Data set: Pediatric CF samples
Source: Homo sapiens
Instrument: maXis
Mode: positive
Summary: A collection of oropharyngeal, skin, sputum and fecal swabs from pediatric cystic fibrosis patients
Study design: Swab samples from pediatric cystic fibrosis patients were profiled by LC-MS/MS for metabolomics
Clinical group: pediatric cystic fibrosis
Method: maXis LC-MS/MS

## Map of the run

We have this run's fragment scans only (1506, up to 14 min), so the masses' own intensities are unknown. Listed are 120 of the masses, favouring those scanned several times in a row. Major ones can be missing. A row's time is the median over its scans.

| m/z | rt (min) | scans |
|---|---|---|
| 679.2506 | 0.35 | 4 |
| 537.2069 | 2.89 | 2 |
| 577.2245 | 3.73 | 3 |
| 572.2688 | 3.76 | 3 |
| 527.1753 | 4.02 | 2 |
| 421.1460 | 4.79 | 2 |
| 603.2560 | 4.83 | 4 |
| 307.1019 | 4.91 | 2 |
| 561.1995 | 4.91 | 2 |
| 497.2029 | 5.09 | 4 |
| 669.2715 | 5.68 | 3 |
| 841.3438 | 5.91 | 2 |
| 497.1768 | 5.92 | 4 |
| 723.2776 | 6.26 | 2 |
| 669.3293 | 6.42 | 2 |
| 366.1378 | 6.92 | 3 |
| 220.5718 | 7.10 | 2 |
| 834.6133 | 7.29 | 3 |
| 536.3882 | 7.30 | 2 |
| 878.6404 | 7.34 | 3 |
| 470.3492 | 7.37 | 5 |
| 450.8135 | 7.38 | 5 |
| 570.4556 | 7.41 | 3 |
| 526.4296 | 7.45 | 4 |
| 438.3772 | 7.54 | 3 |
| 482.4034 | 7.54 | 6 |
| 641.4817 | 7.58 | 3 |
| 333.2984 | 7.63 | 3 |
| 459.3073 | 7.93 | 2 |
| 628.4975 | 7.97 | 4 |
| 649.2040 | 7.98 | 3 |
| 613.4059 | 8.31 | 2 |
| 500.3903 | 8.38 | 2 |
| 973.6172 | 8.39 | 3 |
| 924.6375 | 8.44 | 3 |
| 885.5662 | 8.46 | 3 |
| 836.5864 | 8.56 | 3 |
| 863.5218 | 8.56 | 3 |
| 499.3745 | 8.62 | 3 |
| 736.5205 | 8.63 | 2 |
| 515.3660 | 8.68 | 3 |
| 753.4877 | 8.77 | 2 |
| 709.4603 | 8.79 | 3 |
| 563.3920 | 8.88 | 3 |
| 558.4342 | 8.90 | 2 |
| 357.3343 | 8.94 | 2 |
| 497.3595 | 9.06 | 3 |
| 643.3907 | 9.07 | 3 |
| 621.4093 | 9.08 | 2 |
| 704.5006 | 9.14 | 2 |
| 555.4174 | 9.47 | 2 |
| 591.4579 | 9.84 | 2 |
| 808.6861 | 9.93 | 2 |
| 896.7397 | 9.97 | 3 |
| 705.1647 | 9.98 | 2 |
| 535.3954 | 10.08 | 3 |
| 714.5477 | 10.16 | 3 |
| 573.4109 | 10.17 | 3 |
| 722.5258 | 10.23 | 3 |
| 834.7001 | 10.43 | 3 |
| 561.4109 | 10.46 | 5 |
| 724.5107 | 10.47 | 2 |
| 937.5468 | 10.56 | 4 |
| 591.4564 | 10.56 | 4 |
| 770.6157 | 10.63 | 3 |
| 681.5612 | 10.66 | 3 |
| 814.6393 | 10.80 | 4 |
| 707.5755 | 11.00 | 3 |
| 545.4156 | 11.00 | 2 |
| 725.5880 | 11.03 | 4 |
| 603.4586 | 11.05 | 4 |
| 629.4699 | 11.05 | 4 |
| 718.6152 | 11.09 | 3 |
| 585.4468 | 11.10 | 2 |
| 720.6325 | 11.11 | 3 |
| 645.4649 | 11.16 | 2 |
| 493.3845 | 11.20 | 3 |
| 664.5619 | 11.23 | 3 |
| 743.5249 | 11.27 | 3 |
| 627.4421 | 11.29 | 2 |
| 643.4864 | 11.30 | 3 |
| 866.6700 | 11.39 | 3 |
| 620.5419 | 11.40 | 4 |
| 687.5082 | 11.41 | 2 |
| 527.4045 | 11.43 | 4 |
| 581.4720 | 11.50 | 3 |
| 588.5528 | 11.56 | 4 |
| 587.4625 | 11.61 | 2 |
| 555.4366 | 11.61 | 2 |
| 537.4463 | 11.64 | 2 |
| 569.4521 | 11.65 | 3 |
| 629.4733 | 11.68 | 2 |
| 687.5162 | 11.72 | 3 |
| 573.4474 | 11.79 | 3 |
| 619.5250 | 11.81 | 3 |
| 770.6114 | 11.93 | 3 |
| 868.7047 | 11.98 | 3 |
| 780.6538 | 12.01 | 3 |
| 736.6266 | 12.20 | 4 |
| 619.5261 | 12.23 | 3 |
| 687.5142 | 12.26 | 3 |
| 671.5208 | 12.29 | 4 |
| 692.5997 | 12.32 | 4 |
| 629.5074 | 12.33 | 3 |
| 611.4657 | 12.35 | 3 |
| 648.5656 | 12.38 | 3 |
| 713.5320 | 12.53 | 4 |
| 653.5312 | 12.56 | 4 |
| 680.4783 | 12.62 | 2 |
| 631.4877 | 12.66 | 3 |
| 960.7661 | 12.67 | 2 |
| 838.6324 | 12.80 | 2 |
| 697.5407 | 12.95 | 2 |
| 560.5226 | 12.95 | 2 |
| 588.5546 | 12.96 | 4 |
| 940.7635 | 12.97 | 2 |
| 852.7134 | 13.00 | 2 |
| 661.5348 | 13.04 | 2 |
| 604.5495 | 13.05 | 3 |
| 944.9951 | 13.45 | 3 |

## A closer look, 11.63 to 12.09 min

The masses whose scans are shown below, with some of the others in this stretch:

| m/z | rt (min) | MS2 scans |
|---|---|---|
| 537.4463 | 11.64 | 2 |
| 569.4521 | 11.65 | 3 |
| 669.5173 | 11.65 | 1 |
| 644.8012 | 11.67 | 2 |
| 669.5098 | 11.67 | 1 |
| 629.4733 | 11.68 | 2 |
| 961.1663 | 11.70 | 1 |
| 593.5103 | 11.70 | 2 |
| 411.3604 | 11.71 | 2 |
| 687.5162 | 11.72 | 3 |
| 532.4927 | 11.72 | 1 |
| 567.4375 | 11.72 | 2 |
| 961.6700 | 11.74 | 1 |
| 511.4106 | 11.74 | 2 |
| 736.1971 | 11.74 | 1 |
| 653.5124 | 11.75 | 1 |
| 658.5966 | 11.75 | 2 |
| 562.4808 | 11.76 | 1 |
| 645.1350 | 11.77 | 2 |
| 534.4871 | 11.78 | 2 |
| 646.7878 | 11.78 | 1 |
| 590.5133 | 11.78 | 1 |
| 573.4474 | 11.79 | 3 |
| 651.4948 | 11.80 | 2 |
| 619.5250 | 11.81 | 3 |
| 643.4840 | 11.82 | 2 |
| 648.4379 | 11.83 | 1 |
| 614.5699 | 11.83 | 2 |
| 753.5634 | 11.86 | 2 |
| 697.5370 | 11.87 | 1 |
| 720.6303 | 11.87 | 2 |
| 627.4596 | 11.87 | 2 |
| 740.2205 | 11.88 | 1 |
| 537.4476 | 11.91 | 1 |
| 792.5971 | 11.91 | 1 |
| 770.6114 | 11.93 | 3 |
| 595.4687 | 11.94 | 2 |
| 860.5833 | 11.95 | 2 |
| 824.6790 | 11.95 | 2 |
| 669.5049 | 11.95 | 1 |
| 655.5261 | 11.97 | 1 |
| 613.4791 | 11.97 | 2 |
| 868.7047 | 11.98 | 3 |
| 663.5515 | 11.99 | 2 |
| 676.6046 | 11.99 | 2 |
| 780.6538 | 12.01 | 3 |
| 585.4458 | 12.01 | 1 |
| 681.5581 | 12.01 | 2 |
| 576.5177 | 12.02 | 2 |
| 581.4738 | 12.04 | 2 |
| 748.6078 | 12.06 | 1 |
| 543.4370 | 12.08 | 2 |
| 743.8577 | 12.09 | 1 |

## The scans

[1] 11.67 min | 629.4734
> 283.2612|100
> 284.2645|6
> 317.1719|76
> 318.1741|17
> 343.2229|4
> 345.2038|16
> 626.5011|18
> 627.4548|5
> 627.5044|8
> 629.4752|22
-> Ion formula probably C39H65O6+. This scan alone may not settle the call. (p = 0.74).
Assigned peaks:
  283.2612 = C18H35O2+
  345.2038 = C21H29O4+
  629.4752 = C39H65O6+ precursor

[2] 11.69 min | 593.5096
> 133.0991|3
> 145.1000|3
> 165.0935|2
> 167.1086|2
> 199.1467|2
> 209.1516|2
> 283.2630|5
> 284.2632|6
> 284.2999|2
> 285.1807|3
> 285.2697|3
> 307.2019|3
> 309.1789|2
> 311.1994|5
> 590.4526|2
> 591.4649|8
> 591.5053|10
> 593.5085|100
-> Ion formula probably C35H70NaO5+. Another ion of the same compound would help confirm this.

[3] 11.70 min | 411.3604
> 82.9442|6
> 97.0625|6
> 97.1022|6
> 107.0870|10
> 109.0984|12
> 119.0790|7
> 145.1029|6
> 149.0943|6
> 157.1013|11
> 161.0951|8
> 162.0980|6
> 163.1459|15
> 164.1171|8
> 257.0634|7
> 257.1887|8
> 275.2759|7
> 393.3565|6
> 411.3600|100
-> Ion formula probably C29H47O+.

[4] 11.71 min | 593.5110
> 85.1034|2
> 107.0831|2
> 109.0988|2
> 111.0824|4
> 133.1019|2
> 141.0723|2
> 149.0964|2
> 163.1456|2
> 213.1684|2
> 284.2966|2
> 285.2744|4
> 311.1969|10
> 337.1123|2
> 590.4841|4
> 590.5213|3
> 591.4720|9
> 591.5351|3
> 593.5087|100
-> Ion formula probably C35H70NaO5+. Another ion of the same compound would help confirm this.

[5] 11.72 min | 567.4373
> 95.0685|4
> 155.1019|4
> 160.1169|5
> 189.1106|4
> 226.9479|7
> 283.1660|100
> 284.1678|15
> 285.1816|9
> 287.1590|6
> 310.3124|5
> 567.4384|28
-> Ion formula probably C37H59O4+. This scan alone may not settle the call. Some main peaks are unassigned, so the spectrum may be mixed.

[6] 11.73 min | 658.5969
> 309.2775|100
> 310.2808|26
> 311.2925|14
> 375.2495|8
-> Ion formula probably C39H80NO6+. (p = 0.59).
Assigned peaks:
  309.2775 = C20H37O2+
  311.2925 = C20H39O2+
Candidates for C39H76O6 [M+NH4]+, with the chance of each:
  CCCCCCCCC=CCCCCCCCC(=O)OCCOCCOCCOCCOCCCCCCCCCCCCC (in silico), p=0.15
  none of these, p=0.85

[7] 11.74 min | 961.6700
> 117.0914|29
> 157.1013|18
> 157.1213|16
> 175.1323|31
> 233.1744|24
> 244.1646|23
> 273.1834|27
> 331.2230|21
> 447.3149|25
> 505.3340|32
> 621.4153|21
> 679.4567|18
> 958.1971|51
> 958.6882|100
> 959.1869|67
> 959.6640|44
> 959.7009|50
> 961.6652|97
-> Low-mass fragments fit 157.1013 C12H13+, 117.0914 C6H13O2+. No formula scored well. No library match.

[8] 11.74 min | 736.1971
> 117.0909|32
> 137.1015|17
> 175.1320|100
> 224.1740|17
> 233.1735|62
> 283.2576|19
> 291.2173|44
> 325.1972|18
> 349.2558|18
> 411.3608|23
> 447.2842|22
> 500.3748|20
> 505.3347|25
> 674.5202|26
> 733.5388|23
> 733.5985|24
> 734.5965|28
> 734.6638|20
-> Low-mass fragments fit 117.0909 C6H13O2+. No formula scored well. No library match.

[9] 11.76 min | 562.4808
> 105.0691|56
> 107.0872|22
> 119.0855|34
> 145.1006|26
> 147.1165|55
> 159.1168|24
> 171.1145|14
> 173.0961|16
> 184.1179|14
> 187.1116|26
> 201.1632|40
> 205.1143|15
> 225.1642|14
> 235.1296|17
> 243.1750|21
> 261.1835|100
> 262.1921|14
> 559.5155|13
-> Ion formula probably C35H64NO4+. (p = 0.58).
Assigned peaks:
  105.0691 = C8H9+
  119.0855 = C9H11+
  145.1006 = C11H13+
  147.1165 = C11H15+
  159.1168 = C12H15+
  173.0961 = C12H13O+
  187.1116 = C13H15O+
  201.1632 = C15H21+
  225.1642 = C17H21+
  261.1835 = C17H25O2+
  262.1921 = C17H26O2+•
Candidates for C35H60O4 [M+NH4]+, with the chance of each:
  CCC=CCC=CCC=CCC=CCCCCC(=O)OC(CCCCC)CCCCCCCCCCC(=O)O, p=0.10
  CCC=CCC=CCC=CCC=CCCCCC(=O)OC(CCCCCCCC)CCCCCCCC(=O)O, p=0.08
  CCC=CCC=CCC=CCC=CCCCCC(=O)OC(C)CCCCCCCCCCCCCCC(=O)O, p=0.05
  CCC=CCC=CCC=CCC=CCCCCC(=O)OC(CCCC)CCCCCCCCCCCC(=O)O, p=0.05
  CCC=CCC=CCC=CCC=CCCCCC(=O)OC(CCCCCCCCCC)CCCCCC(=O)O, p=0.05
  none of these, p=0.67

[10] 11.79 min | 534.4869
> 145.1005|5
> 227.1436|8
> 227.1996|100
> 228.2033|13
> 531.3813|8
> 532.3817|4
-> Ranked ion formulas (unconfirmed): C34H64NO3+ 0.68. Top candidate: [M+H]+ of C34H63NO3. Under C34H64NO3+: peaks explained: 227.1996 C14H27O2+, 227.1436 C16H19O+, 145.1005 C11H13+. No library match.

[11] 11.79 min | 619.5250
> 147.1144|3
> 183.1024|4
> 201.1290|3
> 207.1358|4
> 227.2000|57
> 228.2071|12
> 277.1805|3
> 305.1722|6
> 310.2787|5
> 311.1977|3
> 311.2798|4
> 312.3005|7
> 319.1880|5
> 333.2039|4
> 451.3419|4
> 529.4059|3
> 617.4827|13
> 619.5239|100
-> Ion formula probably C39H71O5+.
Assigned peaks:
  227.2000 = C14H27O2+
  277.1805 = C17H25O3+
  319.1880 = C19H27O4+
  333.2039 = C20H29O4+
  451.3419 = C27H47O5+
  619.5239 = C39H71O5+ precursor

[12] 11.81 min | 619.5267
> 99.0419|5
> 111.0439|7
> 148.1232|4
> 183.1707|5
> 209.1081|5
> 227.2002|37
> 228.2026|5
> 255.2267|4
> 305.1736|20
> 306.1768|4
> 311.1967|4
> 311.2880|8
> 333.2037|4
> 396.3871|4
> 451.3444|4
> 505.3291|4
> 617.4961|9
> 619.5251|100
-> Ion formula probably C39H71O5+.
Assigned peaks:
  111.0439 = C6H7O2+
  227.2002 = C14H27O2+
  305.1736 = C18H25O4+
  333.2037 = C20H29O4+
  619.5251 = C39H71O5+ precursor

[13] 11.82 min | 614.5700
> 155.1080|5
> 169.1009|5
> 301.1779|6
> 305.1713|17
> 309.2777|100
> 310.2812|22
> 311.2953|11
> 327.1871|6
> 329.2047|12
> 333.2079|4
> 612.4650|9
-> Ion formula probably C37H76NO5+. (p = 0.83).
Assigned peaks:
  169.1009 = C13H13+
  309.2777 = C20H37O2+

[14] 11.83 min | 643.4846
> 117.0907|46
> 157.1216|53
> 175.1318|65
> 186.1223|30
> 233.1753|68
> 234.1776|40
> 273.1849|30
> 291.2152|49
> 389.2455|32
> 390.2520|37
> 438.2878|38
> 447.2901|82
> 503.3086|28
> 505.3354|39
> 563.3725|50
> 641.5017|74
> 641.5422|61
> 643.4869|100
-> Low-mass fragments fit 117.0907 C6H13O2+. No formula scored well. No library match.

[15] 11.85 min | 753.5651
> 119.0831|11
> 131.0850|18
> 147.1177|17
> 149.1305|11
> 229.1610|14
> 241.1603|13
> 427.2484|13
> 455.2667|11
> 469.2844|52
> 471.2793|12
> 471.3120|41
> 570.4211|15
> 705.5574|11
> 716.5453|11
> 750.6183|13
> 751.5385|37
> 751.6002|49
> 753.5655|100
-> Low-mass fragments fit 131.0850 C10H11+. No formula scored well. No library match.

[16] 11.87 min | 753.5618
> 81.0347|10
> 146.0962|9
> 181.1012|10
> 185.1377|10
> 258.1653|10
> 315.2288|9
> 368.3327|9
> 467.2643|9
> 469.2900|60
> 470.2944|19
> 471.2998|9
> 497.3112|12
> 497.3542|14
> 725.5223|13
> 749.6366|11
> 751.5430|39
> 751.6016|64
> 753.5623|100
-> Low-mass fragments fit 146.0962 C10H12N+. No formula scored well. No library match.

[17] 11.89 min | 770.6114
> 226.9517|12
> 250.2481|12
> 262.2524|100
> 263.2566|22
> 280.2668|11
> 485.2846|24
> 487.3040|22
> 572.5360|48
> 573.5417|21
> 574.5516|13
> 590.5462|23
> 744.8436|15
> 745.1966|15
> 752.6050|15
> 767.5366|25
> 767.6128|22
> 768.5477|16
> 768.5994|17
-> C44H84NO9+; most likely C44H83NO9 as [M+H]+. No structure assigned.

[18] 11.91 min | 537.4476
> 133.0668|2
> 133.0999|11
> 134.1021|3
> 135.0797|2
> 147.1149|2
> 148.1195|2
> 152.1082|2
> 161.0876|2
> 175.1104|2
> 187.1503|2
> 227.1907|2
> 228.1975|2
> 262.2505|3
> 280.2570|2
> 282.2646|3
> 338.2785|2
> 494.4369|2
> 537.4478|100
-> Ion formula probably C31H62NaO5+. Another ion of the same compound would help confirm this.

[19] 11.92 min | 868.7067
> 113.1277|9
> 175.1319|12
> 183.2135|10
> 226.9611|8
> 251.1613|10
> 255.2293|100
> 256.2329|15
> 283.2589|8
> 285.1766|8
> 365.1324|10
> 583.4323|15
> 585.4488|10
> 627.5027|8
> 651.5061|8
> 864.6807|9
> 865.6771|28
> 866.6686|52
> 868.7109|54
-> No formula scored well. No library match.

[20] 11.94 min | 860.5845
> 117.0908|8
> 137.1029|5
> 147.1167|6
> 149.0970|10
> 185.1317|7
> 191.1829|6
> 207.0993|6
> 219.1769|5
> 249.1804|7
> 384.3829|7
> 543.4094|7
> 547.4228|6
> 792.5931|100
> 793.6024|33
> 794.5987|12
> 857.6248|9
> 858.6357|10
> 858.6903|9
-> Low-mass fragments fit 147.1167 C11H15+, 117.0908 C6H13O2+. No formula scored well. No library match.

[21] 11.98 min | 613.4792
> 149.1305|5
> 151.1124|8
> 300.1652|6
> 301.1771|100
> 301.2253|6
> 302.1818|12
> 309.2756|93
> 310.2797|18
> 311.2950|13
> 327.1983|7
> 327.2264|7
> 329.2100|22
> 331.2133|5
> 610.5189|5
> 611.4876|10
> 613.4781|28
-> Ion formula probably C39H65O5+. This scan alone may not settle the call.

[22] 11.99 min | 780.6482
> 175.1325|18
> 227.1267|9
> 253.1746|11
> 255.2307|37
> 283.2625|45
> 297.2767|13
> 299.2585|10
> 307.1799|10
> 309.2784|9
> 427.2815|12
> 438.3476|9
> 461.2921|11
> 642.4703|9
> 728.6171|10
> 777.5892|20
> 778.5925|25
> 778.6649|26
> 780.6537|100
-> No formula scored well. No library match.

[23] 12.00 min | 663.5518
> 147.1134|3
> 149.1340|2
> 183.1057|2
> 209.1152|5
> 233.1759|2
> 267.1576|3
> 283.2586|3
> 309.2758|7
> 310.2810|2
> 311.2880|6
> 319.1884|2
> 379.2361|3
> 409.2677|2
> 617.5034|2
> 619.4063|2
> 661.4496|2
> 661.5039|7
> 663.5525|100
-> Ion formula probably C41H75O6+. This scan alone may not settle the call.

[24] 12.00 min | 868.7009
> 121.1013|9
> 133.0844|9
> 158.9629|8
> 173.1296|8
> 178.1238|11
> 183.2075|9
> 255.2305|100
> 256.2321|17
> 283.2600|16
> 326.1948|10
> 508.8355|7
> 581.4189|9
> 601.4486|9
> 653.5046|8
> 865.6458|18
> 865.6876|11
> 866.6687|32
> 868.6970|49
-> Low-mass fragments fit 121.1013 C9H13+. No formula scored well. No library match.

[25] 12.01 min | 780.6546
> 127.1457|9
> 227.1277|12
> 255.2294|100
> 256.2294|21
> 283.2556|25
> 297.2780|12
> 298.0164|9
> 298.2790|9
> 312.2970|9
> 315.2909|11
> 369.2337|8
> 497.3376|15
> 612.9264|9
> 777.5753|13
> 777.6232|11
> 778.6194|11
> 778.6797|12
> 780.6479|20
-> No formula scored well. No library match.

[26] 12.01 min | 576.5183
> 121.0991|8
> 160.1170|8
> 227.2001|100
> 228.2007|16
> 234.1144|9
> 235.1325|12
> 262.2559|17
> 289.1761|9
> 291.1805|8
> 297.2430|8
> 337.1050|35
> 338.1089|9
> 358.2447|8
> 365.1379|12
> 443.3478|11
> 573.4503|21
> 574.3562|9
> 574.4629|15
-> Ion formula C33H70NO6+; adduct and structure open. This scan alone may not settle the call.

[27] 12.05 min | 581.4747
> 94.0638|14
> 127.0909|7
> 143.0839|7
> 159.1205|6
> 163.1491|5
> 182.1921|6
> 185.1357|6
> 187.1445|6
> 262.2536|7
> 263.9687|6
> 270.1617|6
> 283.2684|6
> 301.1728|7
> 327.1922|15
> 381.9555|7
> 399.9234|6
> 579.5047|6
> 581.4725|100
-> Ion formula probably C33H66NaO6+. Another ion of the same compound would help confirm this.

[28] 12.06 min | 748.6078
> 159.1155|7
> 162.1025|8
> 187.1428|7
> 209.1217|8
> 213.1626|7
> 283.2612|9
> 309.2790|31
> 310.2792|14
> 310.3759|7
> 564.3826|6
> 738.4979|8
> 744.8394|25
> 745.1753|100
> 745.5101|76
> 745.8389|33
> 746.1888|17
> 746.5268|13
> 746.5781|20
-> Low-mass fragments fit 159.1155 C12H15+. No formula scored well. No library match.

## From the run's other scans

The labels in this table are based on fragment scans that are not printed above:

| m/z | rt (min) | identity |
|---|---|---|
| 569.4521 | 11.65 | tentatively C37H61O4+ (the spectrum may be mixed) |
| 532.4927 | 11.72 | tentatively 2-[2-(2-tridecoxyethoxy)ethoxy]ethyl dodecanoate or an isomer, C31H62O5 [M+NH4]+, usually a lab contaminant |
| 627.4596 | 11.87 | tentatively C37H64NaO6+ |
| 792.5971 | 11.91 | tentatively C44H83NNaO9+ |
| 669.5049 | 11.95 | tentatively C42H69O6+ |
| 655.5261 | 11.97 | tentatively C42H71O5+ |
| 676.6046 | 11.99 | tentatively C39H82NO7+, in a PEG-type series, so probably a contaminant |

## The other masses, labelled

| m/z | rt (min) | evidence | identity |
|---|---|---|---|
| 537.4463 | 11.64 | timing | probably [M+Na]+ of the molecule that gives 532.4927 (C31H62O5), usually a lab contaminant |
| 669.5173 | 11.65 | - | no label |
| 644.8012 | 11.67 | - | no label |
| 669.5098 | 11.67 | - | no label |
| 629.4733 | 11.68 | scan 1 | tentatively C39H65O6+ |
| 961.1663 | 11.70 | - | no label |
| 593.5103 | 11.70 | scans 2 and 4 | tentatively C35H70NaO5+ |
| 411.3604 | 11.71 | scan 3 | tentatively C29H47O+ |
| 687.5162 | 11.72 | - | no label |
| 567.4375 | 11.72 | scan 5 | tentatively C37H59O4+ (the spectrum may be mixed) |
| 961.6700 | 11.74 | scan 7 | no label |
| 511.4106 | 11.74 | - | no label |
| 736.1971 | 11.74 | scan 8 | no label |
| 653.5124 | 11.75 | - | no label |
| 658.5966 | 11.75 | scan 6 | tentatively C39H80NO6+ |
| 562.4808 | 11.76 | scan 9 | tentatively C35H64NO4+ |
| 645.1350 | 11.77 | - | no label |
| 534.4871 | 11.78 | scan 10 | no label |
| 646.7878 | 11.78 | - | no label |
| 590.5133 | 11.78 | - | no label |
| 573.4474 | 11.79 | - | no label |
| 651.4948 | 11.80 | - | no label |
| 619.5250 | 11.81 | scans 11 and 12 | tentatively C39H71O5+ |
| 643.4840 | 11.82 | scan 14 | no label |
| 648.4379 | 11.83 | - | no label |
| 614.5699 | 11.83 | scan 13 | tentatively C37H76NO5+ |
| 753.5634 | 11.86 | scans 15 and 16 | no label |
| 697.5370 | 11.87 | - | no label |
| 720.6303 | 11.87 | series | likely a PEG-type polymer or detergent, in a series with steps of C2H4O |
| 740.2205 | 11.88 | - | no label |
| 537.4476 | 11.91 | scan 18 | tentatively C31H62NaO5+ |
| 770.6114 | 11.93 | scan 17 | probably C44H83NO9 [M+H]+ |
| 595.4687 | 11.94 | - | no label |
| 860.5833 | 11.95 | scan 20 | no label |
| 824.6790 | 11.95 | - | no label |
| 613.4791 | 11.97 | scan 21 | tentatively C39H65O5+ |
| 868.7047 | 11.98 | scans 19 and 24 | no label |
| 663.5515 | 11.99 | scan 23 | tentatively C41H75O6+ |
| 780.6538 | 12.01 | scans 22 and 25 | no label |
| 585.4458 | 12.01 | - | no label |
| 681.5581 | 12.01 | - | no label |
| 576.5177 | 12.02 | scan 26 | probably C33H70NO6+ |
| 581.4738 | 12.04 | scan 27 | tentatively C33H66NaO6+ |
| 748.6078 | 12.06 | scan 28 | no label |
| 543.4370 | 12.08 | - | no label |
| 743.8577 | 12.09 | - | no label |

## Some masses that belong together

- At 11.72 min, 2 masses probably come from one molecule, tentatively 2-[2-(2-tridecoxyethoxy)ethoxy]ethyl dodecanoate or an isomer (C31H62O5), usually a lab contaminant: 532.4927 [M+NH4]+ and 537.4463 [M+Na]+.